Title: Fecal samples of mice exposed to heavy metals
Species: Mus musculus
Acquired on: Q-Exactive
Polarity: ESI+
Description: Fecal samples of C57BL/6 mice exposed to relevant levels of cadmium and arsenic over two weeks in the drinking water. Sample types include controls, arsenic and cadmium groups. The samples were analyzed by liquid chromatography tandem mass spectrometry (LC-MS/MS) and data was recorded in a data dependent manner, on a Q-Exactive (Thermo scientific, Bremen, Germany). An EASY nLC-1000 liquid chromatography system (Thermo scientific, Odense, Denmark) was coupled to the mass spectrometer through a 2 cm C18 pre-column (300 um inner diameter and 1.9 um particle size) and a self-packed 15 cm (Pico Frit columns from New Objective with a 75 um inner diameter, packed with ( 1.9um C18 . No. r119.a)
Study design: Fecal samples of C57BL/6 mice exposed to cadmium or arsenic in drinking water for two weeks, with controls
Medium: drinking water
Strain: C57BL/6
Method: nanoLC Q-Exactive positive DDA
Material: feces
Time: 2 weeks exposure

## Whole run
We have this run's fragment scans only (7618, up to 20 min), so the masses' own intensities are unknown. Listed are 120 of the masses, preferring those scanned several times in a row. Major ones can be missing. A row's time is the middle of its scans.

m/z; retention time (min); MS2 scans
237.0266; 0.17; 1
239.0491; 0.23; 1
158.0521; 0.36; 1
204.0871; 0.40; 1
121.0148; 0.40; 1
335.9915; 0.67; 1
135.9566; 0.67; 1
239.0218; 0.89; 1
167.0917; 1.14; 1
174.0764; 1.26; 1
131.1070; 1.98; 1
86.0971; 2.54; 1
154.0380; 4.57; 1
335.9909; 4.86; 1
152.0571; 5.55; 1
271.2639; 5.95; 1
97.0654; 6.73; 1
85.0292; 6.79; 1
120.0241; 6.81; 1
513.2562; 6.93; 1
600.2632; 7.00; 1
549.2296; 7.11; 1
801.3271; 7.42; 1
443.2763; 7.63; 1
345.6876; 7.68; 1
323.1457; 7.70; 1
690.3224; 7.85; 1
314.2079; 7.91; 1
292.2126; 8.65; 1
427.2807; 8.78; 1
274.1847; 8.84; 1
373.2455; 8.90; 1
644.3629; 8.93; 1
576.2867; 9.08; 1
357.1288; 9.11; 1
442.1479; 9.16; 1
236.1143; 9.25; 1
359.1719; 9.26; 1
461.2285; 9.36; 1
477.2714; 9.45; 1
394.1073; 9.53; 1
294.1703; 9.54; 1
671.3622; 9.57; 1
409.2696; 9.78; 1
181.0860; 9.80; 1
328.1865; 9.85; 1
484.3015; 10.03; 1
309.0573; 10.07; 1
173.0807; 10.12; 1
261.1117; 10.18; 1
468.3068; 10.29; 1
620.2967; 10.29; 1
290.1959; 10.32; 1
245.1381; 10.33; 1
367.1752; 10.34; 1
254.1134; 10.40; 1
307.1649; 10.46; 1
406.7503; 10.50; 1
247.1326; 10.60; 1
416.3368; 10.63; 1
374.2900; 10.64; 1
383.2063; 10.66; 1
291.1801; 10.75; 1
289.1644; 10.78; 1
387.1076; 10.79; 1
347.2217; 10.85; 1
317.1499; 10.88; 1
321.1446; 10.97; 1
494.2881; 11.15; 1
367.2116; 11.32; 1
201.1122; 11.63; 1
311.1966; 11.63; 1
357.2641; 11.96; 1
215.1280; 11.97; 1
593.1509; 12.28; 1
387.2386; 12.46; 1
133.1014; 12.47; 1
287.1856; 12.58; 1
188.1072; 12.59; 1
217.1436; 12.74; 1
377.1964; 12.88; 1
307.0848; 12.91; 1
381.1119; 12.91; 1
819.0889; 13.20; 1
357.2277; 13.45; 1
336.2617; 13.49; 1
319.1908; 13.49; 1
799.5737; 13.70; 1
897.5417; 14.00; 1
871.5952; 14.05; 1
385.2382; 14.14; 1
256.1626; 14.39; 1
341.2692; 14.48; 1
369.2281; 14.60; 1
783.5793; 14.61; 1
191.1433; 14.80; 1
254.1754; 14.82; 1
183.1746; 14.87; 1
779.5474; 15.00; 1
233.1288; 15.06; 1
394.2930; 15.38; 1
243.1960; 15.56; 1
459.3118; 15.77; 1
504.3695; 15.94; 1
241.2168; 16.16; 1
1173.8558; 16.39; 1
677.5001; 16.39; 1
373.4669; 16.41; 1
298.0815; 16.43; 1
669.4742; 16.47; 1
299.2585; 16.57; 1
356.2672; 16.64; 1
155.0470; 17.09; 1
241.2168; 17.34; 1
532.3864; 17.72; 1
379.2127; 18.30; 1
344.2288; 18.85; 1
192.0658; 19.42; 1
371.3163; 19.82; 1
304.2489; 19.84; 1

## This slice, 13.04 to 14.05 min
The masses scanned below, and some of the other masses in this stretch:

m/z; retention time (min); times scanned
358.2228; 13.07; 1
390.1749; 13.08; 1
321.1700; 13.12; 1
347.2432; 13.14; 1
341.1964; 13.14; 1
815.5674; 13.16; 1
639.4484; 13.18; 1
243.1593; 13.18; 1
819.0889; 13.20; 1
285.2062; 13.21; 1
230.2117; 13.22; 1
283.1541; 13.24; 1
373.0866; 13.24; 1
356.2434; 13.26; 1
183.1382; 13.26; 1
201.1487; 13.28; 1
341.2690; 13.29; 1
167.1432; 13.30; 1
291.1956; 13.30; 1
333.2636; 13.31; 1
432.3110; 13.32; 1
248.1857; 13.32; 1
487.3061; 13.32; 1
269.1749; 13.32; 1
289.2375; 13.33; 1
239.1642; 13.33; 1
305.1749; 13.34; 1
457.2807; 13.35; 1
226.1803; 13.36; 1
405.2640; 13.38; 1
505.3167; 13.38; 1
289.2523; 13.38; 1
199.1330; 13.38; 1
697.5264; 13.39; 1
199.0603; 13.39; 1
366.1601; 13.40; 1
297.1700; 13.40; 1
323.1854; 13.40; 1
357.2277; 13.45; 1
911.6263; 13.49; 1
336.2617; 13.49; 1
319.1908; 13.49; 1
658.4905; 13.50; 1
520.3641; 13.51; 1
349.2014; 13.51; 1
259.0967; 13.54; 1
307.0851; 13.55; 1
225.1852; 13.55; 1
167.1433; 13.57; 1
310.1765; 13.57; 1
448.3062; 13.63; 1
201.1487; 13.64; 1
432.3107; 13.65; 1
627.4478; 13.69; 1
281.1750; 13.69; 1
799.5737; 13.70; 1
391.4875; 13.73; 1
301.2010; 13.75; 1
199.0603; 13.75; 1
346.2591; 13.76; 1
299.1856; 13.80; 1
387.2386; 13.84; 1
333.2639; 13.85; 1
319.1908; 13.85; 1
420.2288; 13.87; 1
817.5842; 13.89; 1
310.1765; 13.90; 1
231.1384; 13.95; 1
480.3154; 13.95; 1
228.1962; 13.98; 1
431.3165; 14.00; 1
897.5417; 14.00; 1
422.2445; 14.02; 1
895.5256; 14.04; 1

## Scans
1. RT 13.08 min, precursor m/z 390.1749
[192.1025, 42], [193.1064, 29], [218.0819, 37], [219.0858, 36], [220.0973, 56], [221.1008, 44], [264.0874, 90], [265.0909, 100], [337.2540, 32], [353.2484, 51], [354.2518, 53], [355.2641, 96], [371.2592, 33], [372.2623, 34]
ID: Tentative composition C20H25N2O6+. What was isolated is the M+1 isotope of that ion.

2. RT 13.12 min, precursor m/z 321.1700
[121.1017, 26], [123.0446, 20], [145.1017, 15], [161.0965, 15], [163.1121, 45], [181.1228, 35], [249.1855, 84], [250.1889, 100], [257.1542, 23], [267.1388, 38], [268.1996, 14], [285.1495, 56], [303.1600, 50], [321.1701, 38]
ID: Likely formula C18H24O5 ([M+H]+, ion C18H25O5+).
Assigned peaks: 121.1017: C9H13+; 123.0446: C7H7O2+ loss of C11H18O3; 145.1017: C11H13+ loss of C7H12O5; 161.0965: C11H13O+ loss of C7H12O4; 163.1121: C11H15O+ loss of C7H10O4; 181.1228: C11H17O2+ loss of C7H8O3; 249.1855: C16H25O2+ loss of C2O3; 257.1542: C17H21O2+ loss of CH2O2 + H2O; 267.1388: C18H19O2+ loss of 3 H2O; 285.1495: C18H21O3+ loss of 2 H2O; 303.1600: C18H23O4+ loss of H2O; 321.1701: precursor

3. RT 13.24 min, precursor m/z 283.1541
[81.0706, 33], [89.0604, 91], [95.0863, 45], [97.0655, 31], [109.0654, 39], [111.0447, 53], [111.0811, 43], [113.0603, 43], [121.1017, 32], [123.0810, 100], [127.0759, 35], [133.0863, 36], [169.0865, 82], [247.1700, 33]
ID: Composition C15H23O5+; not identified further.
Assigned peaks: 81.0706: C6H9+; 89.0604: C4H9O2+ loss of C11H14O3; 95.0863: C7H11+ loss of C8H12O5; 97.0655: C6H9O+ loss of C9H14O4; 109.0654: C7H9O+ loss of C8H14O4; 111.0447: C6H7O2+ loss of C9H16O3; 111.0811: C7H11O+ loss of C8H12O4; 113.0603: C6H9O2+ loss of C9H14O3; 121.1017: C9H13+ loss of C6H10O5; 123.0810: C8H11O+ loss of C7H12O4; 127.0759: C7H11O2+ loss of C8H12O3; 133.0863: C6H13O3+ loss of C9H10O2; 169.0865: C9H13O3+ loss of C6H10O2

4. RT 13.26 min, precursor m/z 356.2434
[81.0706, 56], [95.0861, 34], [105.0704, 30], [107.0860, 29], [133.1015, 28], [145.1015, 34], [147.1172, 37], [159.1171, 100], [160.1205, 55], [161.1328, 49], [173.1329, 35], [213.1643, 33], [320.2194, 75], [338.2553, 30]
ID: Composition C19H34NO5+; not identified further.
Assigned peaks: 81.0706: C6H9+; 95.0861: C7H11+; 105.0704: C8H9+; 107.0860: C8H11+; 133.1015: C10H13+; 145.1015: C11H13+; 147.1172: C11H15+; 159.1171: C12H15+; 161.1328: C12H17+ loss of C7H17NO5; 173.1329: C13H17+; 213.1643: C16H21+

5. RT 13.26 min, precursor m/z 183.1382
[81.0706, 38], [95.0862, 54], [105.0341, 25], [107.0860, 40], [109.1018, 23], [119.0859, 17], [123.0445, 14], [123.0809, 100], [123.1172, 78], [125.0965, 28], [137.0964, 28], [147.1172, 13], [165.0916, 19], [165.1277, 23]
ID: Likely formula C11H18O2 ([M+H]+, ion C11H19O2+).
Assigned peaks: 81.0706: C6H9+ loss of C5H10O2; 95.0862: C7H11+ loss of C4H8O2; 107.0860: C8H11+ loss of C3H8O2; 109.1018: C8H13+ loss of C3H6O2; 119.0859: C9H11+; 123.0809: C8H11O+ loss of C3H8O; 123.1172: C9H15+ loss of C2H4O2; 125.0965: C8H13O+ loss of C3H6O; 137.0964: C9H13O+ loss of C2H6O; 147.1172: C11H15+ loss of 2 H2O; 165.1277: C11H17O+ loss of H2O

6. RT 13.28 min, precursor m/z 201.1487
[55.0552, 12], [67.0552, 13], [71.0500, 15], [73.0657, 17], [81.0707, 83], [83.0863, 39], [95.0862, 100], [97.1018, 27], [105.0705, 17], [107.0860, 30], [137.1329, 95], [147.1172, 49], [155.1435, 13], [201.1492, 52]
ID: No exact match. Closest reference: Brassylic acid, O=C(O)CCCCCCCCCCCC(=O)O ([M+H-H2O]+ 227.1642), shifted by -26.0157 (-C2H2). That gives C11H21O3+. The formula is firmer than the structure.
Assigned peaks: 55.0552: C4H7+ loss of C7H14O3; 67.0552: C5H7+ loss of C6H14O3; 71.0500: C4H7O+ loss of C7H14O2; 73.0657: C4H9O+ loss of C7H12O2; 81.0707: C6H9+ loss of C5H12O3; 83.0863: C6H11+ loss of C5H10O3; 95.0862: C7H11+ loss of C4H10O3; 97.1018: C7H13+ loss of C4H8O3; 105.0705: C8H9+; 107.0860: C8H11+; 137.1329: C10H17+ loss of CH2O2 + H2O; 147.1172: C11H15+ loss of 3 H2O; 155.1435: C10H19O+ loss of CH2O2; 201.1492: precursor

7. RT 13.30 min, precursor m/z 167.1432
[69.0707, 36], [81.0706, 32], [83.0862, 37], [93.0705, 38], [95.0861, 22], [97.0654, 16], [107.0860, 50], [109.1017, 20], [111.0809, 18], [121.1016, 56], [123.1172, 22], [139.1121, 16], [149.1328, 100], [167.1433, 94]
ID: Composition C11H19O+; not identified further.
Assigned peaks: 69.0707: C5H9+ loss of C6H10O; 81.0706: C6H9+ loss of C5H10O; 83.0862: C6H11+ loss of C5H8O; 93.0705: C7H9+ loss of C4H10O; 95.0861: C7H11+ loss of C4H8O; 97.0654: C6H9O+ loss of C5H10; 107.0860: C8H11+ loss of C3H8O; 109.1017: C8H13+ loss of C3H6O; 111.0809: C7H11O+ loss of C4H8; 121.1016: C9H13+ loss of C2H6O; 123.1172: C9H15+ loss of C2H4O; 139.1121: C9H15O+ loss of C2H4; 149.1328: C11H17+ loss of H2O; 167.1433: precursor

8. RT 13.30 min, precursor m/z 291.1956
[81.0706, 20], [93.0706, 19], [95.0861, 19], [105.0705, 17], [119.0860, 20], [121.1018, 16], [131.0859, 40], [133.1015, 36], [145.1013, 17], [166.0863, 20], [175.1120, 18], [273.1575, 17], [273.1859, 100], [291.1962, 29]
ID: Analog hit: FA 18:2;O3 | [M+H-2H2O]+ | delta -2.0157 | -H2. That gives C18H27O3+. The formula is firmer than the structure.
Assigned peaks: 81.0706: C6H9+; 93.0706: C7H9+ loss of C11H18O3; 95.0861: C7H11+ loss of C11H16O3; 105.0705: C8H9+ loss of C10H18O3; 119.0860: C9H11+ loss of C9H16O3; 121.1018: C9H13+ loss of C9H14O3; 131.0859: C10H11+ loss of C8H16O3; 133.1015: C10H13+ loss of C8H14O3; 145.1013: C11H13+ loss of C7H14O3; 273.1859: C18H25O2+ loss of H2O; 291.1962: precursor

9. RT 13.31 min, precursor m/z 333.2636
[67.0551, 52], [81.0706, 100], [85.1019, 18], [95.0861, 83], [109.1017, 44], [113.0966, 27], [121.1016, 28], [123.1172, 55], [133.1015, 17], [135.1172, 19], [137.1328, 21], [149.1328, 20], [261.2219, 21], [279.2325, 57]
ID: Likely formula C18H36O5 ([M+H]+, ion C18H37O5+). Class: Fatty Acyls.
Ranked candidates for C18H36O5 [M+H]+: CCCCCC(O)C(O)CC(O)CCCCCCCCC(=O)O (in silico) 0.05; 9,10,13-trihydroxystearic acid, CCCCCC(O)CCC(O)C(O)CCCCCCCC(=O)O 0.04; 9,12,13-trihydroxyoctadecanoic acid, CCCCCC(O)C(O)CCC(O)CCCCCCCC(=O)O (in silico) 0.03; not listed 0.88
Assigned peaks: 67.0551: C5H7+; 81.0706: C6H9+; 85.1019: C6H13+; 95.0861: C7H11+; 109.1017: C8H13+; 113.0966: C7H13O+; 121.1016: C9H13+; 123.1172: C9H15+; 133.1015: C10H13+; 135.1172: C10H15+; 137.1328: C10H17+; 149.1328: C11H17+; 261.2219: C18H29O+; 279.2325: C18H31O2+ loss of 3 H2O

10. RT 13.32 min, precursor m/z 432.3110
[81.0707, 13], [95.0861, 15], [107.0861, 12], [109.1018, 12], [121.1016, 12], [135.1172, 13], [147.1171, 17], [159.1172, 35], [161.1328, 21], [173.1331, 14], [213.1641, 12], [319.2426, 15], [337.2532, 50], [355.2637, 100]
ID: Composition C26H42NO4+; not identified further. Class: Steroids and steroid derivatives.
Assigned peaks: 81.0707: C6H9+; 95.0861: C7H11+; 107.0861: C8H11+; 109.1018: C8H13+; 121.1016: C9H13+; 135.1172: C10H15+; 147.1171: C11H15+; 159.1172: C12H15+; 161.1328: C12H17+; 173.1331: C13H17+; 213.1641: C16H21+; 319.2426: C24H31+; 337.2532: C24H33O+; 355.2637: C24H35O2+ loss of C2H7NO2

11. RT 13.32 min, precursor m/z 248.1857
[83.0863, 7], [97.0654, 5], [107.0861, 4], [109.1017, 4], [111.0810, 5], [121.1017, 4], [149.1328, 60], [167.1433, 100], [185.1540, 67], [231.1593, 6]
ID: Likely formula C12H22O4 ([M+NH4]+, ion C12H26NO4+).
Assigned peaks: 83.0863: C6H11+ loss of C6H15NO4; 97.0654: C6H9O+; 107.0861: C8H11+; 109.1017: C8H13+; 111.0810: C7H11O+; 121.1017: C9H13+; 149.1328: C11H17+; 167.1433: C11H19O+; 185.1540: C11H21O2+ loss of CH5NO2; 231.1593: C12H23O4+ loss of NH3

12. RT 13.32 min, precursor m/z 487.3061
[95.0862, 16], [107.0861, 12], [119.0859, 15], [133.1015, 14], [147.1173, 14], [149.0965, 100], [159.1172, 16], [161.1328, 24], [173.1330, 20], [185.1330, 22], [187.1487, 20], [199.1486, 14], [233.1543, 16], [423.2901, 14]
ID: Composition C29H43O6+; not identified further.
Assigned peaks: 95.0862: C7H11+; 107.0861: C8H11+; 119.0859: C9H11+; 133.1015: C10H13+; 147.1173: C11H15+; 149.0965: C10H13O+; 159.1172: C12H15+; 161.1328: C12H17+; 173.1330: C13H17+; 185.1330: C14H17+; 187.1487: C14H19+; 199.1486: C15H19+; 233.1543: C15H21O2+; 423.2901: C28H39O3+ loss of CH2O2 + H2O

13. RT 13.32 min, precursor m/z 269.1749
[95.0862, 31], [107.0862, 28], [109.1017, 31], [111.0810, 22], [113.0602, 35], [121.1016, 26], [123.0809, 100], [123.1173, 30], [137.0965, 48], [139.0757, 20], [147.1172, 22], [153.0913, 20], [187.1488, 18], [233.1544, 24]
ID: Level 3: related to the [M+H-H2O]+ ion of Dihydroartemisinin, CC1CCC2C(C)C(O)OC3OC4(C)CCC1C32OO4, with +H2 (+2.0157 Da). That gives C15H25O4+. The scaffold is a hypothesis.
Assigned peaks: 95.0862: C7H11+ loss of C8H14O4; 107.0862: C8H11+ loss of C7H14O4; 109.1017: C8H13+ loss of C7H12O4; 111.0810: C7H11O+ loss of C8H14O3; 121.1016: C9H13+ loss of C6H12O4; 123.0809: C8H11O+ loss of C7H14O3; 123.1173: C9H15+ loss of C6H10O4; 137.0965: C9H13O+ loss of C6H12O3; 147.1172: C11H15+ loss of C4H10O4; 153.0913: C9H13O2+ loss of C6H12O2; 187.1488: C14H19+; 233.1544: C15H21O2+ loss of 2 H2O

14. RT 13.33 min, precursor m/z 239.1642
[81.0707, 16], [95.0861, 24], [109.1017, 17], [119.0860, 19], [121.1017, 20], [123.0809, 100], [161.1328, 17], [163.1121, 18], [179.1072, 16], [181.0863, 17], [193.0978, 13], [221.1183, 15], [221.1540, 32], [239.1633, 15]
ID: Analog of Walleminone (C=C1CC(O)C(O)C(C)C(=O)CC2C1CC2(C)C); mass difference -14.0157, -CH2. So [M+H]+ of C14H22O3. The formula is firmer than the structure.
Assigned peaks: 81.0707: C6H9+ loss of C8H14O3; 95.0861: C7H11+ loss of C7H12O3; 109.1017: C8H13+ loss of C6H10O3; 119.0860: C9H11+ loss of C5H12O3; 121.1017: C9H13+ loss of C5H10O3; 123.0809: C8H11O+ loss of C6H12O2; 161.1328: C12H17+ loss of C2H6O3; 163.1121: C11H15O+ loss of C3H8O2; 179.1072: C11H15O2+ loss of C3H8O; 221.1540: C14H21O2+ loss of H2O; 239.1633: precursor

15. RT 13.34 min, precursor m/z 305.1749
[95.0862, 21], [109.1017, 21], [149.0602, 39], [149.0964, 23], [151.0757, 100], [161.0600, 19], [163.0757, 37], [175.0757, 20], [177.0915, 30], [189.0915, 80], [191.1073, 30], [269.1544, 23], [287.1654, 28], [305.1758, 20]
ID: Composition C18H25O4+; not identified further.
Assigned peaks: 95.0862: C7H11+; 109.1017: C8H13+ loss of C10H12O4; 149.0602: C9H9O2+ loss of C9H16O2; 149.0964: C10H13O+ loss of C8H12O3; 151.0757: C9H11O2+ loss of C9H14O2; 161.0600: C10H9O2+ loss of C8H16O2; 163.0757: C10H11O2+ loss of C8H14O2; 175.0757: C11H11O2+ loss of C7H14O2; 177.0915: C11H13O2+ loss of C7H12O2; 189.0915: C12H13O2+ loss of C6H12O2; 191.1073: C12H15O2+ loss of C6H10O2; 269.1544: C18H21O2+ loss of 2 H2O; 287.1654: C18H23O3+ loss of H2O; 305.1758: precursor

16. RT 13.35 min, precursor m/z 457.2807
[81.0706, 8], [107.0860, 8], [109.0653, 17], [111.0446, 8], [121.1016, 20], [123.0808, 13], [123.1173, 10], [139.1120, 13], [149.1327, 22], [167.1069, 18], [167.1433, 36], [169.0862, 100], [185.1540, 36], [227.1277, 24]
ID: Tentative composition C24H41O8+.
Assigned peaks: 81.0706: C6H9+; 107.0860: C8H11+; 109.0653: C7H9O+; 111.0446: C6H7O2+; 121.1016: C9H13+; 123.0808: C8H11O+; 123.1173: C9H15+; 139.1120: C9H15O+; 149.1327: C11H17+; 167.1069: C10H15O2+; 167.1433: C11H19O+; 169.0862: C9H13O3+; 185.1540: C11H21O2+; 227.1277: C12H19O4+

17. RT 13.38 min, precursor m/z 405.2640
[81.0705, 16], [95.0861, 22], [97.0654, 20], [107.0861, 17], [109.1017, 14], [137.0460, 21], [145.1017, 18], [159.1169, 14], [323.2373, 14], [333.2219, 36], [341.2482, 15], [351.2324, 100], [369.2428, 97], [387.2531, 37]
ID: Likely formula C24H36O5 ([M+H]+, ion C24H37O5+). Class: Steroids and steroid derivatives.
Ranked candidates for C24H36O5 [M+H]+: 12alpha-hydroxy-3,7-diketocholanic acid, CC(CCC(=O)O)C1CCC2C3C(=O)CC4CC(=O)CCC4(C)C3CC(O)C12C 0.15; 3alpha,12alpha-Dihydroxy-6-oxo-5beta-chol-7-en-24-oic Acid, CC(CCC(=O)O)C1CCC2C3=CC(=O)C4CC(O)CCC4(C)C3CC(O)C21C 0.09; 6,7-diketolithocholic acid, CC(CCC(=O)O)C1CCC2C3C(=O)C(=O)C4CC(O)CCC4(C)C3CCC12C 0.04; 3alpha-Hydroxy-1,7-dioxo-5beta-cholan-24-oic Acid, CC(CCC(=O)O)C1CCC2C3C(=O)CC4CC(O)CC(=O)C4(C)C3CCC12C 0.04; 2beta,3beta-Dihydroxy-6-oxo-5alpha-chol-7-en-24-oic acid, CC(CCC(=O)O)C1CCC2C3=CC(=O)C4CC(O)C(O)CC4(C)C3CCC21C 0.03; not listed 0.65
Assigned peaks: 81.0705: C6H9+; 95.0861: C7H11+; 97.0654: C6H9O+; 107.0861: C8H11+; 109.1017: C8H13+; 137.0460: C4H9O5+; 145.1017: C11H13+; 159.1169: C12H15+; 323.2373: C23H31O+; 333.2219: C24H29O+; 341.2482: C23H33O2+ loss of CH2O2 + H2O; 351.2324: C24H31O2+ loss of 3 H2O; 369.2428: C24H33O3+ loss of 2 H2O; 387.2531: C24H35O4+ loss of H2O

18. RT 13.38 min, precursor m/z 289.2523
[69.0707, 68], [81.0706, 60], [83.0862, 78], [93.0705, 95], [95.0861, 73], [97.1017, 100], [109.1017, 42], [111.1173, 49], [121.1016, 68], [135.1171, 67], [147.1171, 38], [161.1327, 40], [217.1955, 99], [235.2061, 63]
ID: Composition C20H33O+; not identified further.
Assigned peaks: 69.0707: C5H9+; 81.0706: C6H9+; 83.0862: C6H11+; 93.0705: C7H9+ loss of C13H24O; 95.0861: C7H11+ loss of C13H22O; 97.1017: C7H13+ loss of C13H20O; 109.1017: C8H13+ loss of C12H20O; 111.1173: C8H15+ loss of C12H18O; 121.1016: C9H13+ loss of C11H20O; 135.1171: C10H15+ loss of C10H18O; 147.1171: C11H15+ loss of C9H18O; 161.1327: C12H17+ loss of C8H16O; 217.1955: C16H25+ loss of C4H8O; 235.2061: C16H27O+ loss of C4H6

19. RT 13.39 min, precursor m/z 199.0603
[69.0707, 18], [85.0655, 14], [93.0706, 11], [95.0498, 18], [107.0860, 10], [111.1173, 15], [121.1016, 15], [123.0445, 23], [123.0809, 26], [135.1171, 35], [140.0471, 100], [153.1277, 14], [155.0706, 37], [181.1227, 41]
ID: Tentatively Syringic acid, COc1cc(C(=O)O)cc(OC)c1O (C9H10O5, [M+H]+).
Ranked candidates for C9H10O5 [M+H]+: Syringic acid, COc1cc(C(=O)O)cc(OC)c1O 0.58; 3-Hydroxy-4,5-dimethoxybenzoic acid, COc1cc(C(=O)O)cc(O)c1OC 0.16; not listed 0.26
Assigned peaks: 69.0707: C5H9+ loss of C4H2O5; 85.0655: C5H9O+ loss of C4H2O4; 93.0706: C7H9+ loss of C2H2O5; 95.0498: C6H7O+ loss of C3H4O4; 123.0445: C7H7O2+ loss of C2H4O3; 140.0471: C7H8O3+•; 155.0706: C8H11O3+ loss of CO2

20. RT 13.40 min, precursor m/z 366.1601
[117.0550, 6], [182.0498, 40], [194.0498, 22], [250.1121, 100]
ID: Likely formula C16H23N5O3S ([M+H]+, ion C16H24N5O3S+). Class: Purine nucleosides.
Ranked candidates for C16H23N5O3S [M+H]+: CSc1nc(NCC=C(C)C)c2ncn(C3CC(O)C(CO)O3)c2n1 (in silico) 0.19; not listed 0.81
Assigned peaks: 117.0550: C5H9O3+; 182.0498: C6H8N5S+ loss of C10H16O3; 194.0498: C7H8N5S+ loss of C9H16O3; 250.1121: C11H16N5S+ loss of C5H8O3

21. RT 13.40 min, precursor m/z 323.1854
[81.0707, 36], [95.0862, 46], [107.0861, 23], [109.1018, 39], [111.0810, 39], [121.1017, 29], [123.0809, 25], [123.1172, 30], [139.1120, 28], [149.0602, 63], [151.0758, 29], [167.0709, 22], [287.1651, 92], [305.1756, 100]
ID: Composition C18H27O5+; not identified further.
Assigned peaks: 81.0707: C6H9+; 95.0862: C7H11+; 107.0861: C8H11+; 109.1018: C8H13+; 111.0810: C7H11O+; 121.1017: C9H13+; 123.0809: C8H11O+; 123.1172: C9H15+; 139.1120: C9H15O+ loss of C9H12O4; 149.0602: C9H9O2+ loss of C9H18O3; 151.0758: C9H11O2+ loss of C9H16O3; 167.0709: C9H11O3+ loss of C9H16O2; 287.1651: C18H23O3+ loss of 2 H2O; 305.1756: C18H25O4+ loss of H2O

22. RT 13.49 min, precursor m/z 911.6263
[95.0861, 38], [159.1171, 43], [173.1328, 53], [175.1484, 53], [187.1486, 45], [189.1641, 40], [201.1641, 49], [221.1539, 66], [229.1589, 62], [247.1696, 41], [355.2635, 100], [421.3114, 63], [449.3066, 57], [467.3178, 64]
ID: By mass alone: 173.1328 C13H17+, 159.1171 C12H15+, 95.0861 C7H11+.

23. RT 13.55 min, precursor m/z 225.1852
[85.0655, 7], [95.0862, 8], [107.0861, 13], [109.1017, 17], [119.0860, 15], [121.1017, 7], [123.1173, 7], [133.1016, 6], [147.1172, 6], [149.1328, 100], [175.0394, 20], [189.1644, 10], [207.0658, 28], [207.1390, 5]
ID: Likely formula C14H24O2 ([M+H]+, ion C14H25O2+).
Assigned peaks: 85.0655: C5H9O+ loss of C9H16O; 95.0862: C7H11+ loss of C7H14O2; 107.0861: C8H11+ loss of C6H14O2; 109.1017: C8H13+ loss of C6H12O2; 119.0860: C9H11+; 121.1017: C9H13+ loss of C5H12O2; 123.1173: C9H15+ loss of C5H10O2; 147.1172: C11H15+; 149.1328: C11H17+ loss of C3H8O2; 189.1644: C14H21+ loss of 2 H2O

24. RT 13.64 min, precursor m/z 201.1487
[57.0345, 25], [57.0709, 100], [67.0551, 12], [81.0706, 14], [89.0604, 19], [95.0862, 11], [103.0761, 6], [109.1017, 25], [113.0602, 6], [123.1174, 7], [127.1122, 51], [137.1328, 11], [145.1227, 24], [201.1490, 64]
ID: Composition C11H21O3+; not identified further.
Assigned peaks: 57.0345: C3H5O+ loss of C8H16O2; 57.0709: C4H9+ loss of C7H12O3; 67.0551: C5H7+ loss of C6H14O3; 81.0706: C6H9+ loss of C5H12O3; 95.0862: C7H11+ loss of C4H10O3; 103.0761: C5H11O2+ loss of C6H10O; 109.1017: C8H13+ loss of C3H8O3; 113.0602: C6H9O2+ loss of C5H12O; 123.1174: C9H15+ loss of C2H6O3; 127.1122: C8H15O+ loss of C3H6O2; 137.1328: C10H17+ loss of CH2O2 + H2O; 145.1227: C8H17O2+ loss of C3H4O; 201.1490: precursor

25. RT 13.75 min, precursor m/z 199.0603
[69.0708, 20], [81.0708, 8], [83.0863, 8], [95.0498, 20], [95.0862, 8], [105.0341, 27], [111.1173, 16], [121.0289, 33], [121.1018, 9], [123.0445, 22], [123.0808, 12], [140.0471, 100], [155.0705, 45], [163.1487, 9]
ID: [M+H]+ of C9H10O5; probably Syringic acid, COc1cc(C(=O)O)cc(OC)c1O or a near isomer.
Ranked candidates for C9H10O5 [M+H]+: Syringic acid, COc1cc(C(=O)O)cc(OC)c1O 0.46; 3-Hydroxy-4,5-dimethoxybenzoic acid, COc1cc(C(=O)O)cc(O)c1OC 0.10; not listed 0.44
Assigned peaks: 69.0708: C5H9+ loss of C4H2O5; 81.0708: C6H9+ loss of C3H2O5; 83.0863: C6H11+ loss of C3O5; 95.0498: C6H7O+ loss of C3H4O4; 105.0341: C7H5O+ loss of C2H6O4; 121.0289: C7H5O2+ loss of C2H6O3; 123.0445: C7H7O2+ loss of C2H4O3; 140.0471: C7H8O3+•; 155.0705: C8H11O3+ loss of CO2

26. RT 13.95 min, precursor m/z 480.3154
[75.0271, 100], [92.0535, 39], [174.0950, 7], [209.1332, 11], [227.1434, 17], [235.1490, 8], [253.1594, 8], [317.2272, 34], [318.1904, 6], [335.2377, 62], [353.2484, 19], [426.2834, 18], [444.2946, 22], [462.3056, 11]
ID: Tentatively CSCCNC(=O)CCC(C)C1CCC2C3C(=O)CC4CC(O)CCC4(C)C3CC(O)C12C or a related isomer (C27H45NO4S, [M+H]+). Class: Steroids and steroid derivatives.
Ranked candidates for C27H45NO4S [M+H]+: CSCCNC(=O)CCC(C)C1CCC2C3C(=O)CC4CC(O)CCC4(C)C3CC(O)C12C 0.32; not listed 0.68
Assigned peaks: 75.0271: C3H7S+; 92.0535: C3H10NS+; 174.0950: C8H16NOS+; 209.1332: C16H17+; 227.1434: C16H19O+; 235.1490: C18H19+; 253.1594: C18H21O+; 317.2272: C24H29+; 318.1904: C19H28NOS+ loss of C8H18O3; 335.2377: C24H31O+; 353.2484: C24H33O2+; 426.2834: C27H40NOS+ loss of 3 H2O; 444.2946: C27H42NO2S+ loss of 2 H2O; 462.3056: C27H44NO3S+ loss of H2O

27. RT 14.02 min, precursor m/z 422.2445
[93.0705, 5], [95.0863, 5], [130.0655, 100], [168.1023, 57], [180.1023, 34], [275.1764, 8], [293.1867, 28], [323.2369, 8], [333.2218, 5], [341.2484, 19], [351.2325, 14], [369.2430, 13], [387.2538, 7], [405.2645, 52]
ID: Likely formula C25H31N3O3 ([M+H]+, ion C25H32N3O3+).
Assigned peaks: 93.0705: C7H9+; 95.0863: C7H11+; 130.0655: C9H8N+; 168.1023: C9H14NO2+; 180.1023: C10H14NO2+; 275.1764: C16H23N2O2+ loss of C9H9NO; 293.1867: C16H25N2O3+ loss of C9H7N; 351.2325: C24H31O2+ loss of CHN3O; 369.2430: C22H31N3O2+•

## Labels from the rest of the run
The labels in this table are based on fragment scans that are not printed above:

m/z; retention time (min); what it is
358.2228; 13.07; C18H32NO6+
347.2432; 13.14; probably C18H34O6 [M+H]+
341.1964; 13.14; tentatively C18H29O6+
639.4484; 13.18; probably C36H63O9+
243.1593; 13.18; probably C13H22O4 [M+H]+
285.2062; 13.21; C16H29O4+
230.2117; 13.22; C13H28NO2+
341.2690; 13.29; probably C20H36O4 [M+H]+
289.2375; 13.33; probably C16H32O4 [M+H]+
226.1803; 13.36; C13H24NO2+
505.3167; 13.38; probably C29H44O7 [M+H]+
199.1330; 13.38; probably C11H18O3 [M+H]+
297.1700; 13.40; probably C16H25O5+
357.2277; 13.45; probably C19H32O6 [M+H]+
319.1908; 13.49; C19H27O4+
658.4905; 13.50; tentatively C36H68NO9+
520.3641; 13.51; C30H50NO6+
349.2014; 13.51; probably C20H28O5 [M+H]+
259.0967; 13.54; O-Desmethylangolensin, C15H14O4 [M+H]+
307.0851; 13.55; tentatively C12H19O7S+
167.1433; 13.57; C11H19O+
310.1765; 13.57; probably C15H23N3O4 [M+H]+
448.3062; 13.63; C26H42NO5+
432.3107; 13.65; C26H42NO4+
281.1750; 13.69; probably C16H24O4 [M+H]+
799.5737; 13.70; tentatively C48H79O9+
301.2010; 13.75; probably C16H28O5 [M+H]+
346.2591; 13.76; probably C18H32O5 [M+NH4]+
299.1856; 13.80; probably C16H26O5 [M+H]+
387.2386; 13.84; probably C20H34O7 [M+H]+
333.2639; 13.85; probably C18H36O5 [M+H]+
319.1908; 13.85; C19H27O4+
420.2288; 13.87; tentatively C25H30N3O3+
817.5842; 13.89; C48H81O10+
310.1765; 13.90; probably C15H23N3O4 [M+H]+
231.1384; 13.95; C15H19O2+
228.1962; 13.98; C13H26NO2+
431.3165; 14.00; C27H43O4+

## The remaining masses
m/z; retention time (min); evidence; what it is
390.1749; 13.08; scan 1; perhaps an isotope peak of C20H25N2O6+
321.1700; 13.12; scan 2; probably C18H24O5 [M+H]+
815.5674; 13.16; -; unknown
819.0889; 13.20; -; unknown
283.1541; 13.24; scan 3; C15H23O5+
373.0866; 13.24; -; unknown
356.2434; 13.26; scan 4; C19H34NO5+
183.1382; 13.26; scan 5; probably C11H18O2 [M+H]+
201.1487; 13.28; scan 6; C11H21O3+
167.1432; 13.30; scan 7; C11H19O+
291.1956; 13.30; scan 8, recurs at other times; C18H27O3+ (perhaps background, or a peak's tail)
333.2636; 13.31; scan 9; probably C18H36O5 [M+H]+
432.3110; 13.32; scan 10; C26H42NO4+
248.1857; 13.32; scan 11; probably C12H22O4 [M+NH4]+
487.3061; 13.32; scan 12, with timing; probably [M+H-H2O]+ of the molecule that gives 505.3167 (C29H44O7)
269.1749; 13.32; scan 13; C15H25O4+
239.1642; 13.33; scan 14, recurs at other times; probably C14H22O3 [M+H]+ (perhaps background, or a peak's tail)
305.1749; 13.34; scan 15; C18H25O4+
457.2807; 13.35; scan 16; tentatively C24H41O8+
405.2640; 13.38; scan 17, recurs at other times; probably C24H36O5 [M+H]+ (perhaps background, or a peak's tail)
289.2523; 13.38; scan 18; C20H33O+
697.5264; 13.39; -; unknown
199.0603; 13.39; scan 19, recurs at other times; tentatively Syringic acid, C9H10O5 [M+H]+ (perhaps background, or a peak's tail)
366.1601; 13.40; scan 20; probably C16H23N5O3S [M+H]+
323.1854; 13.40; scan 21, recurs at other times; C18H27O5+ (perhaps background, or a peak's tail)
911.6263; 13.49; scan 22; unknown
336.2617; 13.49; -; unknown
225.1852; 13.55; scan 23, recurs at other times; probably C14H24O2 [M+H]+ (perhaps background, or a peak's tail)
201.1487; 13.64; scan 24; C11H21O3+
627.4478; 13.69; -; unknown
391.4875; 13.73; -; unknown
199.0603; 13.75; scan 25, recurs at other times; likely Syringic acid or an isomer, C9H10O5 [M+H]+ (perhaps background, or a peak's tail)
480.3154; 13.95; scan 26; tentatively CSCCNC(=O)CCC(C)C1CCC2C3C(=O)CC4CC(O)CCC4(C)C3CC(O)C12C or an isomer, C27H45NO4S [M+H]+
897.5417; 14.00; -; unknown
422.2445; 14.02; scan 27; probably C25H31N3O3 [M+H]+
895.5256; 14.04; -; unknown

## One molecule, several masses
- At 13.38 min, 2 masses probably come from one molecule, C29H44O7: 505.3167 [M+H]+ and 487.3061 [M+H-H2O]+.